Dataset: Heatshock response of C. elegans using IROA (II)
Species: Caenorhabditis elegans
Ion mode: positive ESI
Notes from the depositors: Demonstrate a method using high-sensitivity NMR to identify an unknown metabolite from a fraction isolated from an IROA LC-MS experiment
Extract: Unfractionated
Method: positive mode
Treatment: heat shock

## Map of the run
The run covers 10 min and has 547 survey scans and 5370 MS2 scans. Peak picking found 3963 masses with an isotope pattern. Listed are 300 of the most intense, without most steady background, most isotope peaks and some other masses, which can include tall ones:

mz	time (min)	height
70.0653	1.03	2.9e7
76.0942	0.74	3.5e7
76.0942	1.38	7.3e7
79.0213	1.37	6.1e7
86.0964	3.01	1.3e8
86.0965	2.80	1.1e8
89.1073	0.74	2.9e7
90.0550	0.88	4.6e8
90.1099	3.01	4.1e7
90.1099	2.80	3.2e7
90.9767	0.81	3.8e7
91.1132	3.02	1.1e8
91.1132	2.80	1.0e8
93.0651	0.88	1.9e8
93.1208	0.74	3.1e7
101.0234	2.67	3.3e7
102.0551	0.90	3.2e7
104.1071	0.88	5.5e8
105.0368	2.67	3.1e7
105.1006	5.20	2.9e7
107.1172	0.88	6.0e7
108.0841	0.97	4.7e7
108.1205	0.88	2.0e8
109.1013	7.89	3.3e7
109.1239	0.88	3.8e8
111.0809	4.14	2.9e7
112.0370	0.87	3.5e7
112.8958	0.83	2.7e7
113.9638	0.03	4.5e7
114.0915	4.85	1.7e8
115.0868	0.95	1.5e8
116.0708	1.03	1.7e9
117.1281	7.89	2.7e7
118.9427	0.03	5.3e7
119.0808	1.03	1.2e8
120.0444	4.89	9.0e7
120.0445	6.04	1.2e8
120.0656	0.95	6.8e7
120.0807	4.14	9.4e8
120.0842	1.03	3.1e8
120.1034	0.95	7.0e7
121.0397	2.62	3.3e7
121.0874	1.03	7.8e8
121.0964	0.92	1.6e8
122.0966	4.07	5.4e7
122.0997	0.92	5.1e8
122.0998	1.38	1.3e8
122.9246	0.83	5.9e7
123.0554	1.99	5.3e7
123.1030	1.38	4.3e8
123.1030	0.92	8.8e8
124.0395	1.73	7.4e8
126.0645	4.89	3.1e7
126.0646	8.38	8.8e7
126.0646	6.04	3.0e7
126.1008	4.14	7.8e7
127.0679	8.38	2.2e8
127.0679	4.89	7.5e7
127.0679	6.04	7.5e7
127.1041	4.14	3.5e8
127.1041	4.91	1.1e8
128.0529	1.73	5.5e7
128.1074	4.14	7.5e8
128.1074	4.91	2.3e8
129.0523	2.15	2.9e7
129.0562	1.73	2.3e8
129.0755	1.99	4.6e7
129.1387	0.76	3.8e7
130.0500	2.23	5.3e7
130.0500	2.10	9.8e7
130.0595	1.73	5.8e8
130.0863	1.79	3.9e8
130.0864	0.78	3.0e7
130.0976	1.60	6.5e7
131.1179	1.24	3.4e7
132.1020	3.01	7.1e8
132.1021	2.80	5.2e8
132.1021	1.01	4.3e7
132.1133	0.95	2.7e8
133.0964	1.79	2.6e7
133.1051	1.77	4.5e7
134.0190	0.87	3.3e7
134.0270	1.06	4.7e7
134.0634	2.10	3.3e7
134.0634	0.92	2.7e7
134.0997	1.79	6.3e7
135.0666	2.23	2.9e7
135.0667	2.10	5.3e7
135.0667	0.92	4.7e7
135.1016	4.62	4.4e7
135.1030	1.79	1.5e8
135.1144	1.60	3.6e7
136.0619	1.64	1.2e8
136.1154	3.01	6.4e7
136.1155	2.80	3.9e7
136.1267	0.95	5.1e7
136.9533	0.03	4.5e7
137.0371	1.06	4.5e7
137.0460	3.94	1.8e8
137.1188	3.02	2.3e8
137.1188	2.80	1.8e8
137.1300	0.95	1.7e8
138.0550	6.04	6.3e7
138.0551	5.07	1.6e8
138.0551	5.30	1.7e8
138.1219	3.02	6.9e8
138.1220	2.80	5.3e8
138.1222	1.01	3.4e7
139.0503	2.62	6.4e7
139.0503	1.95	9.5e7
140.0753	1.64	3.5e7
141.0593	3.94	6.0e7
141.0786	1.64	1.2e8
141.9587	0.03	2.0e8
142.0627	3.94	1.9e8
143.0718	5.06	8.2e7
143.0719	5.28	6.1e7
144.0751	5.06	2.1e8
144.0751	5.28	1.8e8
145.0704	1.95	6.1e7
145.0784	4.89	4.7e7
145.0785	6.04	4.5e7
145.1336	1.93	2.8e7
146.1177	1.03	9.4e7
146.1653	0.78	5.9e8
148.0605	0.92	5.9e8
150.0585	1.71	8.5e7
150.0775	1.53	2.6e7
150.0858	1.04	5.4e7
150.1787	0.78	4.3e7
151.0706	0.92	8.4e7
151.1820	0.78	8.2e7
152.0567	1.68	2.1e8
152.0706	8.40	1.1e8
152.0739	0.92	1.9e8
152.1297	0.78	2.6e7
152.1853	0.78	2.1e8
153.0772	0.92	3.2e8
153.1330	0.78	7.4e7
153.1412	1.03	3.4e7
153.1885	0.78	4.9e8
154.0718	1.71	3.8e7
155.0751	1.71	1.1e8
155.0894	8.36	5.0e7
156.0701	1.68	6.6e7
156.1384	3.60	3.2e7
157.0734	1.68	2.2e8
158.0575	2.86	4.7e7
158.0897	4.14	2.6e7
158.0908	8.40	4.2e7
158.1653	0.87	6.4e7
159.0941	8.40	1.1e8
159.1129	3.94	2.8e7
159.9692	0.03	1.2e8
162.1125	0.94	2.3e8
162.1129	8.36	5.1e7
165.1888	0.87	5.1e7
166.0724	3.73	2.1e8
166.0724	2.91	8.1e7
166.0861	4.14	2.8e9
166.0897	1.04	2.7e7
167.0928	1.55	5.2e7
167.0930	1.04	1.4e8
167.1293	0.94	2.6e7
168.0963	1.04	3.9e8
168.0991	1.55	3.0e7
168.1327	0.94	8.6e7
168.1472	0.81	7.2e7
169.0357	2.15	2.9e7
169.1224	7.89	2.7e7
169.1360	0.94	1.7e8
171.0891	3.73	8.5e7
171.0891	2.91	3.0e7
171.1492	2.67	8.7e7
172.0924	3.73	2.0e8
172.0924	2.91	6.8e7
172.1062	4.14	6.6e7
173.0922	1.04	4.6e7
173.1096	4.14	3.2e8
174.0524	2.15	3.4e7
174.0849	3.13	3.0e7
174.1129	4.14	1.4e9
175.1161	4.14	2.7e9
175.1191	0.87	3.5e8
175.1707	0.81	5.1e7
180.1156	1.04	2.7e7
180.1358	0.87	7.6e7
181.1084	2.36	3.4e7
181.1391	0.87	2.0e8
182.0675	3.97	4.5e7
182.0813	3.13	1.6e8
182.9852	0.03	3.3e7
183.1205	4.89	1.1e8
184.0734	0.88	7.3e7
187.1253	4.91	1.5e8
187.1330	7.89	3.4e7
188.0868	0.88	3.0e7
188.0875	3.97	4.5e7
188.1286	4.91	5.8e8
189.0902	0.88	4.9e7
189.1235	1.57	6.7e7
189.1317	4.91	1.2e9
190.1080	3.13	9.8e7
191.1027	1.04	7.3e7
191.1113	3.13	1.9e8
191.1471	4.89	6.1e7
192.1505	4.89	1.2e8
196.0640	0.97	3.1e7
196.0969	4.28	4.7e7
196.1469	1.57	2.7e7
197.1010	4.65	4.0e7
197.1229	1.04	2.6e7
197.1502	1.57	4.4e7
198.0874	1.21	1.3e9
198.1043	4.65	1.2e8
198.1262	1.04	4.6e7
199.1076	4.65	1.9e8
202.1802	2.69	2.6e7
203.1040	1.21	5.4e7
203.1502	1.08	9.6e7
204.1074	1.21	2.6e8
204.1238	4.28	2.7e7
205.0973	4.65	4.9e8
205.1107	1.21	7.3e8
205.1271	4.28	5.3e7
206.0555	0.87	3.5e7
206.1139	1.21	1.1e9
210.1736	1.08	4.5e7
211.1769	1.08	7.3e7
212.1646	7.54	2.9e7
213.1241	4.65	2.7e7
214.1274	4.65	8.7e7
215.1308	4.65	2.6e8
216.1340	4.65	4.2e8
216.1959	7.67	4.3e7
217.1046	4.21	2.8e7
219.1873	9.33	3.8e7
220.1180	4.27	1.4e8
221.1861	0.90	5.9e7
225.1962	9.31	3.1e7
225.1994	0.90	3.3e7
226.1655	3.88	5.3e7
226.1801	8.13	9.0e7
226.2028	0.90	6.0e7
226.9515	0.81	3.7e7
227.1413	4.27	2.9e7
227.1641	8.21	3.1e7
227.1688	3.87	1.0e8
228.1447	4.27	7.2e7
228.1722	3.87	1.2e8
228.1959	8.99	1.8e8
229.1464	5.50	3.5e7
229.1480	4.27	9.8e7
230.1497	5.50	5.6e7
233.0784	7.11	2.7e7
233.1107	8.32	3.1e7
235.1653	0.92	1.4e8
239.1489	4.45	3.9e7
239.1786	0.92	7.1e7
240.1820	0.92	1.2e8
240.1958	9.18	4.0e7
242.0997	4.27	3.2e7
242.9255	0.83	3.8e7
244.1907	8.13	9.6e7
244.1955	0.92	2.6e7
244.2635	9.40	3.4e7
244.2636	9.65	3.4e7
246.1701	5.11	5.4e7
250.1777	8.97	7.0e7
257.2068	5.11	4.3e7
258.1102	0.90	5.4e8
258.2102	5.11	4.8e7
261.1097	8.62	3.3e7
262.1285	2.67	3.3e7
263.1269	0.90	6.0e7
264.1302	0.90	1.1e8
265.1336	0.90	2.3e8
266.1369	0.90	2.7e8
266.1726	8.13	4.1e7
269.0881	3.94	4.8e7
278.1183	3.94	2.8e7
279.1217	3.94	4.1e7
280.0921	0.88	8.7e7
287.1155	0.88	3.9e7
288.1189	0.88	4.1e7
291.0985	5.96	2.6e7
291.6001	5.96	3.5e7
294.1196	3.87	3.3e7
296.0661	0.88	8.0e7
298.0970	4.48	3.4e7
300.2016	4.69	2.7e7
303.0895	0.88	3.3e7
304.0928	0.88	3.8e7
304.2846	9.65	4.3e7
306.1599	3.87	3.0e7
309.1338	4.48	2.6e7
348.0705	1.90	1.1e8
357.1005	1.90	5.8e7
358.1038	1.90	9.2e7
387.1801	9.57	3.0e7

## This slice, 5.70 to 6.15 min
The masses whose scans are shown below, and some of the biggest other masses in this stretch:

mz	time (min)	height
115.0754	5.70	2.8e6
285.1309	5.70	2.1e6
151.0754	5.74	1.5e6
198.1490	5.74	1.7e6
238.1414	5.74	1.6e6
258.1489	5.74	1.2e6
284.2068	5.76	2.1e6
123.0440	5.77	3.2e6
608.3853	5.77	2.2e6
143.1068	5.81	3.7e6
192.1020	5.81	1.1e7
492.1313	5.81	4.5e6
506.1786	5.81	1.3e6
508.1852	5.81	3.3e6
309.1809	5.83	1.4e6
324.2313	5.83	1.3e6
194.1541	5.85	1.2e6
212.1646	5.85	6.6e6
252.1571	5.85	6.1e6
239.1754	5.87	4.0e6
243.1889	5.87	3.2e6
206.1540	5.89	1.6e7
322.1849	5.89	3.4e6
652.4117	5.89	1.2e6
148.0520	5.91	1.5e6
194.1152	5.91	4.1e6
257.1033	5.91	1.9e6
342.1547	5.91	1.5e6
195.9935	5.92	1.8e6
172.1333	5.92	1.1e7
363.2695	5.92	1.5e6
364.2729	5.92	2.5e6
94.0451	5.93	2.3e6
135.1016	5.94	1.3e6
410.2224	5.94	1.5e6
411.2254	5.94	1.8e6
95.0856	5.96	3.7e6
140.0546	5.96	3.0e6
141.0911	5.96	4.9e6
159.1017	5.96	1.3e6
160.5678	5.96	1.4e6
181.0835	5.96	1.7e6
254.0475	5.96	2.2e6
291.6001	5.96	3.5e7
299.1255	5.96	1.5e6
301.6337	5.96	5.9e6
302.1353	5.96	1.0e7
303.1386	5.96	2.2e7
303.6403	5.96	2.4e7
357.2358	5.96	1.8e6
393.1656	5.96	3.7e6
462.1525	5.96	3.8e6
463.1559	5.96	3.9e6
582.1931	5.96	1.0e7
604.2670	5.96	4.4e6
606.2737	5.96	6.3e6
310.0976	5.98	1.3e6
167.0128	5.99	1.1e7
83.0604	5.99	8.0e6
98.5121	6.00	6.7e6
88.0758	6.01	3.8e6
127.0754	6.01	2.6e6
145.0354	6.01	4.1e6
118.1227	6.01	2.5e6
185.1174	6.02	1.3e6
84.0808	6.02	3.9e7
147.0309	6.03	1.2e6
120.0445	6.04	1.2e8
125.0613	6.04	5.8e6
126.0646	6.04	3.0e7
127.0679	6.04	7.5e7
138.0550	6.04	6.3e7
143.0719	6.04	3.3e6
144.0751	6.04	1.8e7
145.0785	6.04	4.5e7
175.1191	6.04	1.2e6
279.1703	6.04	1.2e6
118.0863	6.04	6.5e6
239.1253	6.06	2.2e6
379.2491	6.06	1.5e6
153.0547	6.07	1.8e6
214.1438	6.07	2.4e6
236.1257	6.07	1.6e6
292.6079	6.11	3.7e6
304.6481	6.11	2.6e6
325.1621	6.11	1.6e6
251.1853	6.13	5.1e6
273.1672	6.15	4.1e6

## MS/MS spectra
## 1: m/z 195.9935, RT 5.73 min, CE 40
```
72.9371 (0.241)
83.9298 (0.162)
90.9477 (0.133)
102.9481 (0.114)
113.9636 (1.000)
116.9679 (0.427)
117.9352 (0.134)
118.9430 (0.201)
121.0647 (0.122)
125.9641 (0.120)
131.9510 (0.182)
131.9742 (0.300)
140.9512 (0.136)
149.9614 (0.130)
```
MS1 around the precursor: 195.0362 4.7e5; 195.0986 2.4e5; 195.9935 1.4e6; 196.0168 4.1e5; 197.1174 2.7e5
Reads as inorganic or metal-containing ion.

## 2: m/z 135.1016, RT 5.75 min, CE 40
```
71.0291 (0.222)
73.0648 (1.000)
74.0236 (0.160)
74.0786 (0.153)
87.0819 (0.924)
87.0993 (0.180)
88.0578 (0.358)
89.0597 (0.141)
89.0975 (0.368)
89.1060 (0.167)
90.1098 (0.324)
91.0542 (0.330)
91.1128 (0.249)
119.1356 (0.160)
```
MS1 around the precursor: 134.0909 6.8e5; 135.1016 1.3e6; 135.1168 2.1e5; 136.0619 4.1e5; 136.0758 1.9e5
C6H15O3+; most likely C6H14O3 as [M+H]+. No structure assigned.

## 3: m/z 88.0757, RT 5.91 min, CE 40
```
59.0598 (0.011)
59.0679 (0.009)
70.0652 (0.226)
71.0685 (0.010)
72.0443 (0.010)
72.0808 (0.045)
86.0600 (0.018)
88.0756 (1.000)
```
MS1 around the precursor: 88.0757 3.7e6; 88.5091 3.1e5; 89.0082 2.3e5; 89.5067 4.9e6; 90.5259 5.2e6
C4H10NO+; most likely C4H9NO as [M+H]+. No structure assigned.
Peak assignments:
- 88.0756 C4H10NO+ precursor
- 72.0443 C3H6NO+ (loss of CH4)
- 70.0652 C4H8N+ (loss of H2O)

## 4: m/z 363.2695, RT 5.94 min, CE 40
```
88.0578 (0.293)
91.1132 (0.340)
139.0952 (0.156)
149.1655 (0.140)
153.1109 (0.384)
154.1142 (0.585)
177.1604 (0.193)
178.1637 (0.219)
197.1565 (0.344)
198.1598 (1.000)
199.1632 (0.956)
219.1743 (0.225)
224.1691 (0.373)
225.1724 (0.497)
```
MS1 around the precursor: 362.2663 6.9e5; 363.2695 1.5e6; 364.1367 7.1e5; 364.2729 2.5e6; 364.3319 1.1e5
Unassigned.

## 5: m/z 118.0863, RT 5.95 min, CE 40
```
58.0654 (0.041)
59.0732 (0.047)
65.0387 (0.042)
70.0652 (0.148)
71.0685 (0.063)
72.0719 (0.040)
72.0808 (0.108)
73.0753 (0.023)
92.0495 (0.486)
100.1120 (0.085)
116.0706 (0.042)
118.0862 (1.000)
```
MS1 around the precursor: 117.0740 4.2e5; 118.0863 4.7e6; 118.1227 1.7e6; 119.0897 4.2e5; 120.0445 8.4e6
Ion formula C5H12NO2+; adduct and structure open.

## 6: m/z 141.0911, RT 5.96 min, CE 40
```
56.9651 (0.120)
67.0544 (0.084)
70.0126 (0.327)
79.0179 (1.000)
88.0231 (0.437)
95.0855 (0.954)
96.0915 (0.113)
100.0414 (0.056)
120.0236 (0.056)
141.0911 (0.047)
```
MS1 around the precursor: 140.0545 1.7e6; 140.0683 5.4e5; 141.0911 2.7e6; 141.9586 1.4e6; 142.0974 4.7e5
Ion formula C8H13O2+; adduct and structure open.
Peak assignments:
- 141.0911 C8H13O2+ precursor
- 95.0855 C7H11+ (loss of CH2O2)
- 79.0179 C5H3O+
- 67.0544 C5H7+ (loss of C3H6O2)

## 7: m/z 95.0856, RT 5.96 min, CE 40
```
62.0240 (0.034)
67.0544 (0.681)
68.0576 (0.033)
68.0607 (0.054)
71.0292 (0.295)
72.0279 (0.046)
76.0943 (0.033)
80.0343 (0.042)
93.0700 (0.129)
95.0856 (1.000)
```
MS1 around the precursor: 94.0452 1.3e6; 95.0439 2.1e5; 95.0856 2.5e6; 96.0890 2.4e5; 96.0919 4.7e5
Ion formula probably C7H11+.
Peak assignments:
- 95.0856 C7H11+ precursor
- 67.0544 C5H7+ (loss of C2H4)

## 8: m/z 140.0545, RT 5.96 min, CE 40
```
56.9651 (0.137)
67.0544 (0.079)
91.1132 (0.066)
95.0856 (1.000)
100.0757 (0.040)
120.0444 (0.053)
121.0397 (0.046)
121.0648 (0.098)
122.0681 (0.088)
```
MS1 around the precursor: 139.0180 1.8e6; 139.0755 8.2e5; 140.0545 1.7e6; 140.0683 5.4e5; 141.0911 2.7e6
Small ions: 67.0544 C5H7+.

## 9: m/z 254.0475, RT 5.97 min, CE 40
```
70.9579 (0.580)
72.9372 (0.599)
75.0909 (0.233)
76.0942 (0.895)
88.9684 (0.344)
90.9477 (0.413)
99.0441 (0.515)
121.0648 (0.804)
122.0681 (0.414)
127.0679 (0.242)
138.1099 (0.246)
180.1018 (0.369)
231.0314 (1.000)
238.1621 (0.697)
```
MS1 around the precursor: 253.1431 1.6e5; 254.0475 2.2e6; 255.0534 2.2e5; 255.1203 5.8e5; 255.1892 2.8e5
Small ions: 121.0648 C8H9O+, 99.0441 C5H7O2+.

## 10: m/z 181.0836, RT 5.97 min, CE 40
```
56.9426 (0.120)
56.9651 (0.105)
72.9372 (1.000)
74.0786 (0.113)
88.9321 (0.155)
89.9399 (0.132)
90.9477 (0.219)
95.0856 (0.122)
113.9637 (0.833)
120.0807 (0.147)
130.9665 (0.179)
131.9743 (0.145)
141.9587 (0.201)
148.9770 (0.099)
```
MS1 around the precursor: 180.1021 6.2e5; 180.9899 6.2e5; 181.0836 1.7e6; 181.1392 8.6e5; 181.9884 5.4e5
Small ions: 95.0856 C7H11+. The spectrum may be mixed.

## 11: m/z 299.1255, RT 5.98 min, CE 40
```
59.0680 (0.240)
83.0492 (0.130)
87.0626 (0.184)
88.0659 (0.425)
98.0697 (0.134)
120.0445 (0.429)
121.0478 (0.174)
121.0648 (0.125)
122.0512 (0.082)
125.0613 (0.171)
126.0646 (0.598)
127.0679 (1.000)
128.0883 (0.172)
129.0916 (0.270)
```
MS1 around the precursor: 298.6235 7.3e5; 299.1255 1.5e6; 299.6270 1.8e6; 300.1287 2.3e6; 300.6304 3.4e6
Small ions: 121.0648 C8H9O+, 83.0492 C5H7O+. The spectrum may be mixed.

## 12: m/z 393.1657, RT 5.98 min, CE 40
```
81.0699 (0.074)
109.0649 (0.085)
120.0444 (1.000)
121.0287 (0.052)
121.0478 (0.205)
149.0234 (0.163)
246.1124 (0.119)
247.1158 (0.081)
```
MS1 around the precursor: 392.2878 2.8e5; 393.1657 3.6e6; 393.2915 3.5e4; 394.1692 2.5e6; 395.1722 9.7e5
Small ions: 109.0649 C7H9O+, 81.0699 C6H9+.

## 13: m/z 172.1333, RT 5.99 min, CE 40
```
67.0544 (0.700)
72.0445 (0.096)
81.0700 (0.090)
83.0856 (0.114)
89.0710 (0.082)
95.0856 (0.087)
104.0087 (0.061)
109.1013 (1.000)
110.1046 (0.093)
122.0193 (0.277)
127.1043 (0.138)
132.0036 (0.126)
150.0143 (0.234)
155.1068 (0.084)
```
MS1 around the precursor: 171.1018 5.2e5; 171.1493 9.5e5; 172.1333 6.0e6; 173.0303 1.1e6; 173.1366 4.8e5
C9H18NO2+; most likely C9H14O2 as [M+NH4]+. No structure assigned.
Peak assignments:
- 155.1068 C9H15O2+ (loss of NH3)
- 109.1013 C8H13+ (loss of CH5NO2)
- 95.0856 C7H11+ (loss of C2H7NO2)
- 83.0856 C6H11+ (loss of C3H7NO2)
- 81.0700 C6H9+ (loss of C3H9NO2)
- 67.0544 C5H7+ (loss of C4H11NO2)

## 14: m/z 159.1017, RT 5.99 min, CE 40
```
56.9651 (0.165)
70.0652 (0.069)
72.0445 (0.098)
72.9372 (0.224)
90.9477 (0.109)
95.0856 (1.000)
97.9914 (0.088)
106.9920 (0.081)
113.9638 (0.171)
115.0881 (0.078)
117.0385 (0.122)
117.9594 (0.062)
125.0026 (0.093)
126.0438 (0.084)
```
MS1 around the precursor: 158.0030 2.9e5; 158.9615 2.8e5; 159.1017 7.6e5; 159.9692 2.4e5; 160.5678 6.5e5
Ion formula probably C8H15O3+.
Peak assignments:
- 95.0856 C7H11+ (loss of CH2O2 + H2O)

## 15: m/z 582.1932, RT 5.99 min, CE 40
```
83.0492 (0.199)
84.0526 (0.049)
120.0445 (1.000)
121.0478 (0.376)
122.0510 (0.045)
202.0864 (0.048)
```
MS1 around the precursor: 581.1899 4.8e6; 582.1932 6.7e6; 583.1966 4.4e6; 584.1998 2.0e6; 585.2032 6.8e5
Small ions: 83.0492 C5H7O+.

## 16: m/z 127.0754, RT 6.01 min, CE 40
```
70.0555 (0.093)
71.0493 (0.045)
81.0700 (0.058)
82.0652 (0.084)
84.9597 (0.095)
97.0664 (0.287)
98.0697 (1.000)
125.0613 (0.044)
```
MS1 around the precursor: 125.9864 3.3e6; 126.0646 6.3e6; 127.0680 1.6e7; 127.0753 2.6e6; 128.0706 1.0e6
Small ions: 82.0652 C5H8N+, 81.0700 C6H9+. The spectrum may be mixed.

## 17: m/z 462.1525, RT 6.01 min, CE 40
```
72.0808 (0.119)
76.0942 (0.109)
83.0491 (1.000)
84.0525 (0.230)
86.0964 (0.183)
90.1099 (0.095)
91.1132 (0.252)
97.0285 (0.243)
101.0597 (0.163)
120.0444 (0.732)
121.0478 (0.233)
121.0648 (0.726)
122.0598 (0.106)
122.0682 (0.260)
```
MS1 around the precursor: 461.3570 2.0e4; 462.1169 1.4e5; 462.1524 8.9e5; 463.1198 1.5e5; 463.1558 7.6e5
Small ions: 122.0598 C7H8NO+, 121.0648 C8H9O+, 101.0597 C5H9O2+, 97.0285 C5H5O2+, 86.0964 C5H12N+, 83.0491 C5H7O+, 72.0808 C4H10N+.

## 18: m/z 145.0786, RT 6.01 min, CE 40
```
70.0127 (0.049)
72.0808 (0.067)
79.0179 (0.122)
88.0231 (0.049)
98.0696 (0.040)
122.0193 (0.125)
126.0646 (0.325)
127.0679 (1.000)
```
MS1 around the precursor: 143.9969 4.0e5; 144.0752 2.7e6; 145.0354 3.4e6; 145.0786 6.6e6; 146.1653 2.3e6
Precursor loses H2O to 127.0679. Small ions: 72.0808 C4H10N+.

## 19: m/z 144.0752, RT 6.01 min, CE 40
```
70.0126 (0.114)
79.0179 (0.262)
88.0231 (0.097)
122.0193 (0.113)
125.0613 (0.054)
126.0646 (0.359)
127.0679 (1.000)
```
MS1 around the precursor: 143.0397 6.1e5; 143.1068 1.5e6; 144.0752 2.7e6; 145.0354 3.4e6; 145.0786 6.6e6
Precursor loses H2O to 126.0646.

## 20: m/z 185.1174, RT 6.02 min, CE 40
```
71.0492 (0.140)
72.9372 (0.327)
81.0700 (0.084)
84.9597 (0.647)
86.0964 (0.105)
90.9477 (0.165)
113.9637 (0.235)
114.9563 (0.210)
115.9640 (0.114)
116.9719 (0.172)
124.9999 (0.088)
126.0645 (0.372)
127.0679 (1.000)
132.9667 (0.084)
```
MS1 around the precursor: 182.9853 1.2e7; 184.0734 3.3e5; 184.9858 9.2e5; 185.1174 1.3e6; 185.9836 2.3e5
Small ions: 81.0700 C6H9+, 71.0492 C4H7O+. The spectrum may be mixed.

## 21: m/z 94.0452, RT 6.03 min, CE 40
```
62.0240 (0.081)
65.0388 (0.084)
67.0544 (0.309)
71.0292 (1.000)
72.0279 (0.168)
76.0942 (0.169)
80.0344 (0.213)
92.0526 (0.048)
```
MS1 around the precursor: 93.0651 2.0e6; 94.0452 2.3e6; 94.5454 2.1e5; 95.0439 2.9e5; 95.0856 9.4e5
Unassigned.

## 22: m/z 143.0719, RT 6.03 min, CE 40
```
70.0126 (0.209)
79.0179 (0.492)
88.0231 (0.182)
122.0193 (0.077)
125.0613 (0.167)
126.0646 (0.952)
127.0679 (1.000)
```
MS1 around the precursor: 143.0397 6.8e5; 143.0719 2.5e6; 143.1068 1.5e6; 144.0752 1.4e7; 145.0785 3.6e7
Unknown. The spectrum may be mixed.

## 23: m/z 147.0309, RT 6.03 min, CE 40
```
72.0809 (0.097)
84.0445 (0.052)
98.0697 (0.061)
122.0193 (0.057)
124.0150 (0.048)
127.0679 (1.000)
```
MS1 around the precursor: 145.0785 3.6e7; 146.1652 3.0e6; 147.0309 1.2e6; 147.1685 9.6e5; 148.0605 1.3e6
Small ions: 84.0445 C4H6NO+. The spectrum may be mixed.

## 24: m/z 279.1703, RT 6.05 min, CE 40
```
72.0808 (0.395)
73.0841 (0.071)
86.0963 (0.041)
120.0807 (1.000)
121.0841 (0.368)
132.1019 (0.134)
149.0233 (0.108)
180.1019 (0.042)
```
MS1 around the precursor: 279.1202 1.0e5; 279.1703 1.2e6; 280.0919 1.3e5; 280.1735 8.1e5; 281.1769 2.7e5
Small ions: 132.1019 C6H14NO2+, 120.0807 C8H10N+, 72.0808 C4H10N+.

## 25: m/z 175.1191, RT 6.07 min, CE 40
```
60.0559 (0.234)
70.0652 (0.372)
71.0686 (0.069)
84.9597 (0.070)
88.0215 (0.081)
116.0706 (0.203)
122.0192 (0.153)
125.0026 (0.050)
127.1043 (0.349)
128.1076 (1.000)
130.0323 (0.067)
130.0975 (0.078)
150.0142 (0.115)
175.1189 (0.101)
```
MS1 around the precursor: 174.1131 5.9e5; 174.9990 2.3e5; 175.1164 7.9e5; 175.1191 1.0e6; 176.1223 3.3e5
Small ions: 130.0975 C5H12N3O+, 116.0706 C5H10NO2+, 70.0652 C4H8N+. The spectrum may be mixed.

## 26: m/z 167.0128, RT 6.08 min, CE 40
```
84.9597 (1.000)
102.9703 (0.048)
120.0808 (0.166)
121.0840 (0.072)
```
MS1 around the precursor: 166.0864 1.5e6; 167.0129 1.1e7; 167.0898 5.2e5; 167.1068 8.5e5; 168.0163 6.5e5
Reads as calcium adduct ion (CaC5H7N2O2+).

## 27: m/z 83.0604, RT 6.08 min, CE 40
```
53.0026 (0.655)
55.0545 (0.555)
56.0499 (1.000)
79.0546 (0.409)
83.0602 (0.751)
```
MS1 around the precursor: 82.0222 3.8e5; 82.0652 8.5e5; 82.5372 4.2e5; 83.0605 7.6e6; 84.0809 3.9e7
C4H7N2+; most likely C4H6N2 as [M+H]+. No structure assigned.

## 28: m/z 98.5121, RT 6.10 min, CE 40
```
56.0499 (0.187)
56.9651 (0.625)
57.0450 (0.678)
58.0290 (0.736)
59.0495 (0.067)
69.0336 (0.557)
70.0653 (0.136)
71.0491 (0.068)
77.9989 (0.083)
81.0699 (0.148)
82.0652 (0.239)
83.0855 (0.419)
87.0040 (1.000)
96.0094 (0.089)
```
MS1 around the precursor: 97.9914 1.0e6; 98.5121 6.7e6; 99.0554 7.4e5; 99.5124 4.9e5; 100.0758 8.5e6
Not annotated.

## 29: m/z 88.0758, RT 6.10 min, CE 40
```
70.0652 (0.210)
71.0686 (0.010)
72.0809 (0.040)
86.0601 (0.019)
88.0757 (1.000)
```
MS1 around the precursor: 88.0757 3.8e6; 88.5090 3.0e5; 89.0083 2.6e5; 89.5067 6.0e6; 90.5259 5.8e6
C4H10NO+; most likely C4H9NO as [M+H]+. No structure assigned.
Peak assignments:
- 88.0757 C4H10NO+ precursor
- 70.0652 C4H8N+ (loss of H2O)

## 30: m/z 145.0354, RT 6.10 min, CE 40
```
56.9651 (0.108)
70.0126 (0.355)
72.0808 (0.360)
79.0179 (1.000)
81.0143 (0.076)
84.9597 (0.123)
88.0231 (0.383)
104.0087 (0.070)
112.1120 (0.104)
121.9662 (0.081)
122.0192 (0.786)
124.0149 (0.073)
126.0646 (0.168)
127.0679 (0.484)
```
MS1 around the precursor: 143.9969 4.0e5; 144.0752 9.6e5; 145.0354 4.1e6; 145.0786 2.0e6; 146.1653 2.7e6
Small ions: 79.0179 C5H3O+.

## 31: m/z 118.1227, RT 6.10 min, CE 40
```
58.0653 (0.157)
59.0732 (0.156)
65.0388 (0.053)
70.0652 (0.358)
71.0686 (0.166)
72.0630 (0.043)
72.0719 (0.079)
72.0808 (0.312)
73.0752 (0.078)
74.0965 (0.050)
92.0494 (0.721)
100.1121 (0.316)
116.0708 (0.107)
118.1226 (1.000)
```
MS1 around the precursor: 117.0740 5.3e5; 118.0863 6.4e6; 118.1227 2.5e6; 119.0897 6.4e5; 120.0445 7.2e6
C6H16NO+; most likely C6H15NO as [M+H]+. No structure assigned. The spectrum may be mixed.
Chance of each structure for C6H15NO [M+H]+:
- N,N-Diethylethanolamine, CCN(CC)CCO (22%)
- not listed (78%)
Peak assignments:
- 118.1226 C6H16NO+ precursor
- 100.1121 C6H14N+ (loss of H2O)
- 74.0965 C4H12N+ (loss of C2H4O)
- 72.0808 C4H10N+ (loss of C2H6O)
- 70.0652 C4H8N+
- 58.0653 C3H8N+ (loss of C3H8O)

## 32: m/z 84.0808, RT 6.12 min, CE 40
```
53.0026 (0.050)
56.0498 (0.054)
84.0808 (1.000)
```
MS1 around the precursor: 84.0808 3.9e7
Ion formula C5H10N+; adduct and structure open. May be an in-source fragment.
Peak assignments:
- 84.0808 C5H10N+ precursor
- 56.0498 C3H6N+ (loss of C2H4)

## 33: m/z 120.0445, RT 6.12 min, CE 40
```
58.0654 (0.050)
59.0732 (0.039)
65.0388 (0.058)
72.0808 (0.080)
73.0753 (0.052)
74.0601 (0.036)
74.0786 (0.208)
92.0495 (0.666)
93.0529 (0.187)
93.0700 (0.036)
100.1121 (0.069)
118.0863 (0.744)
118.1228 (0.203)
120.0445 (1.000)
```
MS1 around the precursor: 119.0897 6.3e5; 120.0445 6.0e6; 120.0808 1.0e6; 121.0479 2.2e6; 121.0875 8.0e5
Precursor loses CO to 92.0495. Small ions: 92.0495 C6H6N+, 65.0388 C5H5+, 58.0654 C3H8N+.

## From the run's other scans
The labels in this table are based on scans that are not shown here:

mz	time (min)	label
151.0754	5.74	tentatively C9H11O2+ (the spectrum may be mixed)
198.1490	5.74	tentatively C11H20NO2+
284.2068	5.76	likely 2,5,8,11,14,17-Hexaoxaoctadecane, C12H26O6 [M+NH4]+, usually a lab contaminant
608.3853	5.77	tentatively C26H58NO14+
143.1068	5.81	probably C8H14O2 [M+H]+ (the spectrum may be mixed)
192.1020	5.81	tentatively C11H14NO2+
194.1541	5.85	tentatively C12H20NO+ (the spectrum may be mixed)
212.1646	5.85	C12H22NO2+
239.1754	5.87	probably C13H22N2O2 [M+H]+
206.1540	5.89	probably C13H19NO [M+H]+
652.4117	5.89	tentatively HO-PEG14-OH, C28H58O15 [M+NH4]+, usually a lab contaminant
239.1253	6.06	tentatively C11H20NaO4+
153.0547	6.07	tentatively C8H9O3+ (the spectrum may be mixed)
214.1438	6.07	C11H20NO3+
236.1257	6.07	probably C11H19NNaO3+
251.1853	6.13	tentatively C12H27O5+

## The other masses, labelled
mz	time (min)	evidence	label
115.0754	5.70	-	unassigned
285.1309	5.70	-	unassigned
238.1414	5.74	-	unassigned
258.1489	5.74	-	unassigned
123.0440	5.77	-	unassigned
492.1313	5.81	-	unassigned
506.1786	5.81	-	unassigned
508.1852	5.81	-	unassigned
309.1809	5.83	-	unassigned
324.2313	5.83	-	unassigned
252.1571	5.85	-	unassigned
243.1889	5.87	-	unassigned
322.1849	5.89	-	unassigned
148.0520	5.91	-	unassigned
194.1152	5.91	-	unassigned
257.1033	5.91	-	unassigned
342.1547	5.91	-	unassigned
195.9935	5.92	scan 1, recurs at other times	probably an inorganic or metal-containing ion (perhaps background, or a peak's tail)
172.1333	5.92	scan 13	probably C9H14O2 [M+NH4]+
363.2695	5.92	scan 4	unassigned
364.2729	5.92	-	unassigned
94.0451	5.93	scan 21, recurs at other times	unassigned (perhaps background, or a peak's tail)
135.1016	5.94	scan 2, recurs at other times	probably C6H14O3 [M+H]+ (perhaps background, or a peak's tail)
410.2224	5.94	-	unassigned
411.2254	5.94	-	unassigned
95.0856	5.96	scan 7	tentatively C7H11+
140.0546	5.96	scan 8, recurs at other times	unassigned (perhaps background, or a peak's tail)
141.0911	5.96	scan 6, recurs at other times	C8H13O2+ (perhaps background, or a peak's tail)
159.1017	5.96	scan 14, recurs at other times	tentatively C8H15O3+ (perhaps background, or a peak's tail)
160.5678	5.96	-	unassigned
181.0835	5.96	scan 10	unassigned
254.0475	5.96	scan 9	unassigned
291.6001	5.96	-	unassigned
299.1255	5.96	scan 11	unassigned
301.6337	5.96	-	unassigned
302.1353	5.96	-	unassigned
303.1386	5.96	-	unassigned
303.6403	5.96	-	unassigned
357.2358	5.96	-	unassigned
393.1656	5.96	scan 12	unassigned
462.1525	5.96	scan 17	unassigned
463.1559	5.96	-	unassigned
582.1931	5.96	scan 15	unassigned
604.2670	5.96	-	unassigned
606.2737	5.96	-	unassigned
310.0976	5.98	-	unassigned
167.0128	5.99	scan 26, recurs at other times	probably a calcium adduct ion (perhaps background, or a peak's tail)
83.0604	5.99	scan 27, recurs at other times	probably C4H6N2 [M+H]+ (perhaps background, or a peak's tail)
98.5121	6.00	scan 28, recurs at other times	unassigned (perhaps background, or a peak's tail)
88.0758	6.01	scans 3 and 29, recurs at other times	probably C4H9NO [M+H]+ (perhaps background, or a peak's tail)
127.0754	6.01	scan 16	unassigned
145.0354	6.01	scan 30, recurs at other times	unassigned (perhaps background, or a peak's tail)
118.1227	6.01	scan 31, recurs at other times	probably C6H15NO [M+H]+ (the spectrum may be mixed) (perhaps background, or a peak's tail)
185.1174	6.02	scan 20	unassigned
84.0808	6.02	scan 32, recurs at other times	C5H10N+ (perhaps background, or a peak's tail)
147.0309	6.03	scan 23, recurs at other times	unassigned (perhaps background, or a peak's tail)
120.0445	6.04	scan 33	unassigned
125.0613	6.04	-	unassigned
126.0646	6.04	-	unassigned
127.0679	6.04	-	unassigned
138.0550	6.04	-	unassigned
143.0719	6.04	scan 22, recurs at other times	unassigned (perhaps background, or a peak's tail)
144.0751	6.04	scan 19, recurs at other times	unassigned (perhaps background, or a peak's tail)
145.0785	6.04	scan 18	unassigned
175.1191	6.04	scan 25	unassigned
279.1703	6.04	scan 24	unassigned
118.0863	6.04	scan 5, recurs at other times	probably C5H12NO2+ (perhaps background, or a peak's tail)
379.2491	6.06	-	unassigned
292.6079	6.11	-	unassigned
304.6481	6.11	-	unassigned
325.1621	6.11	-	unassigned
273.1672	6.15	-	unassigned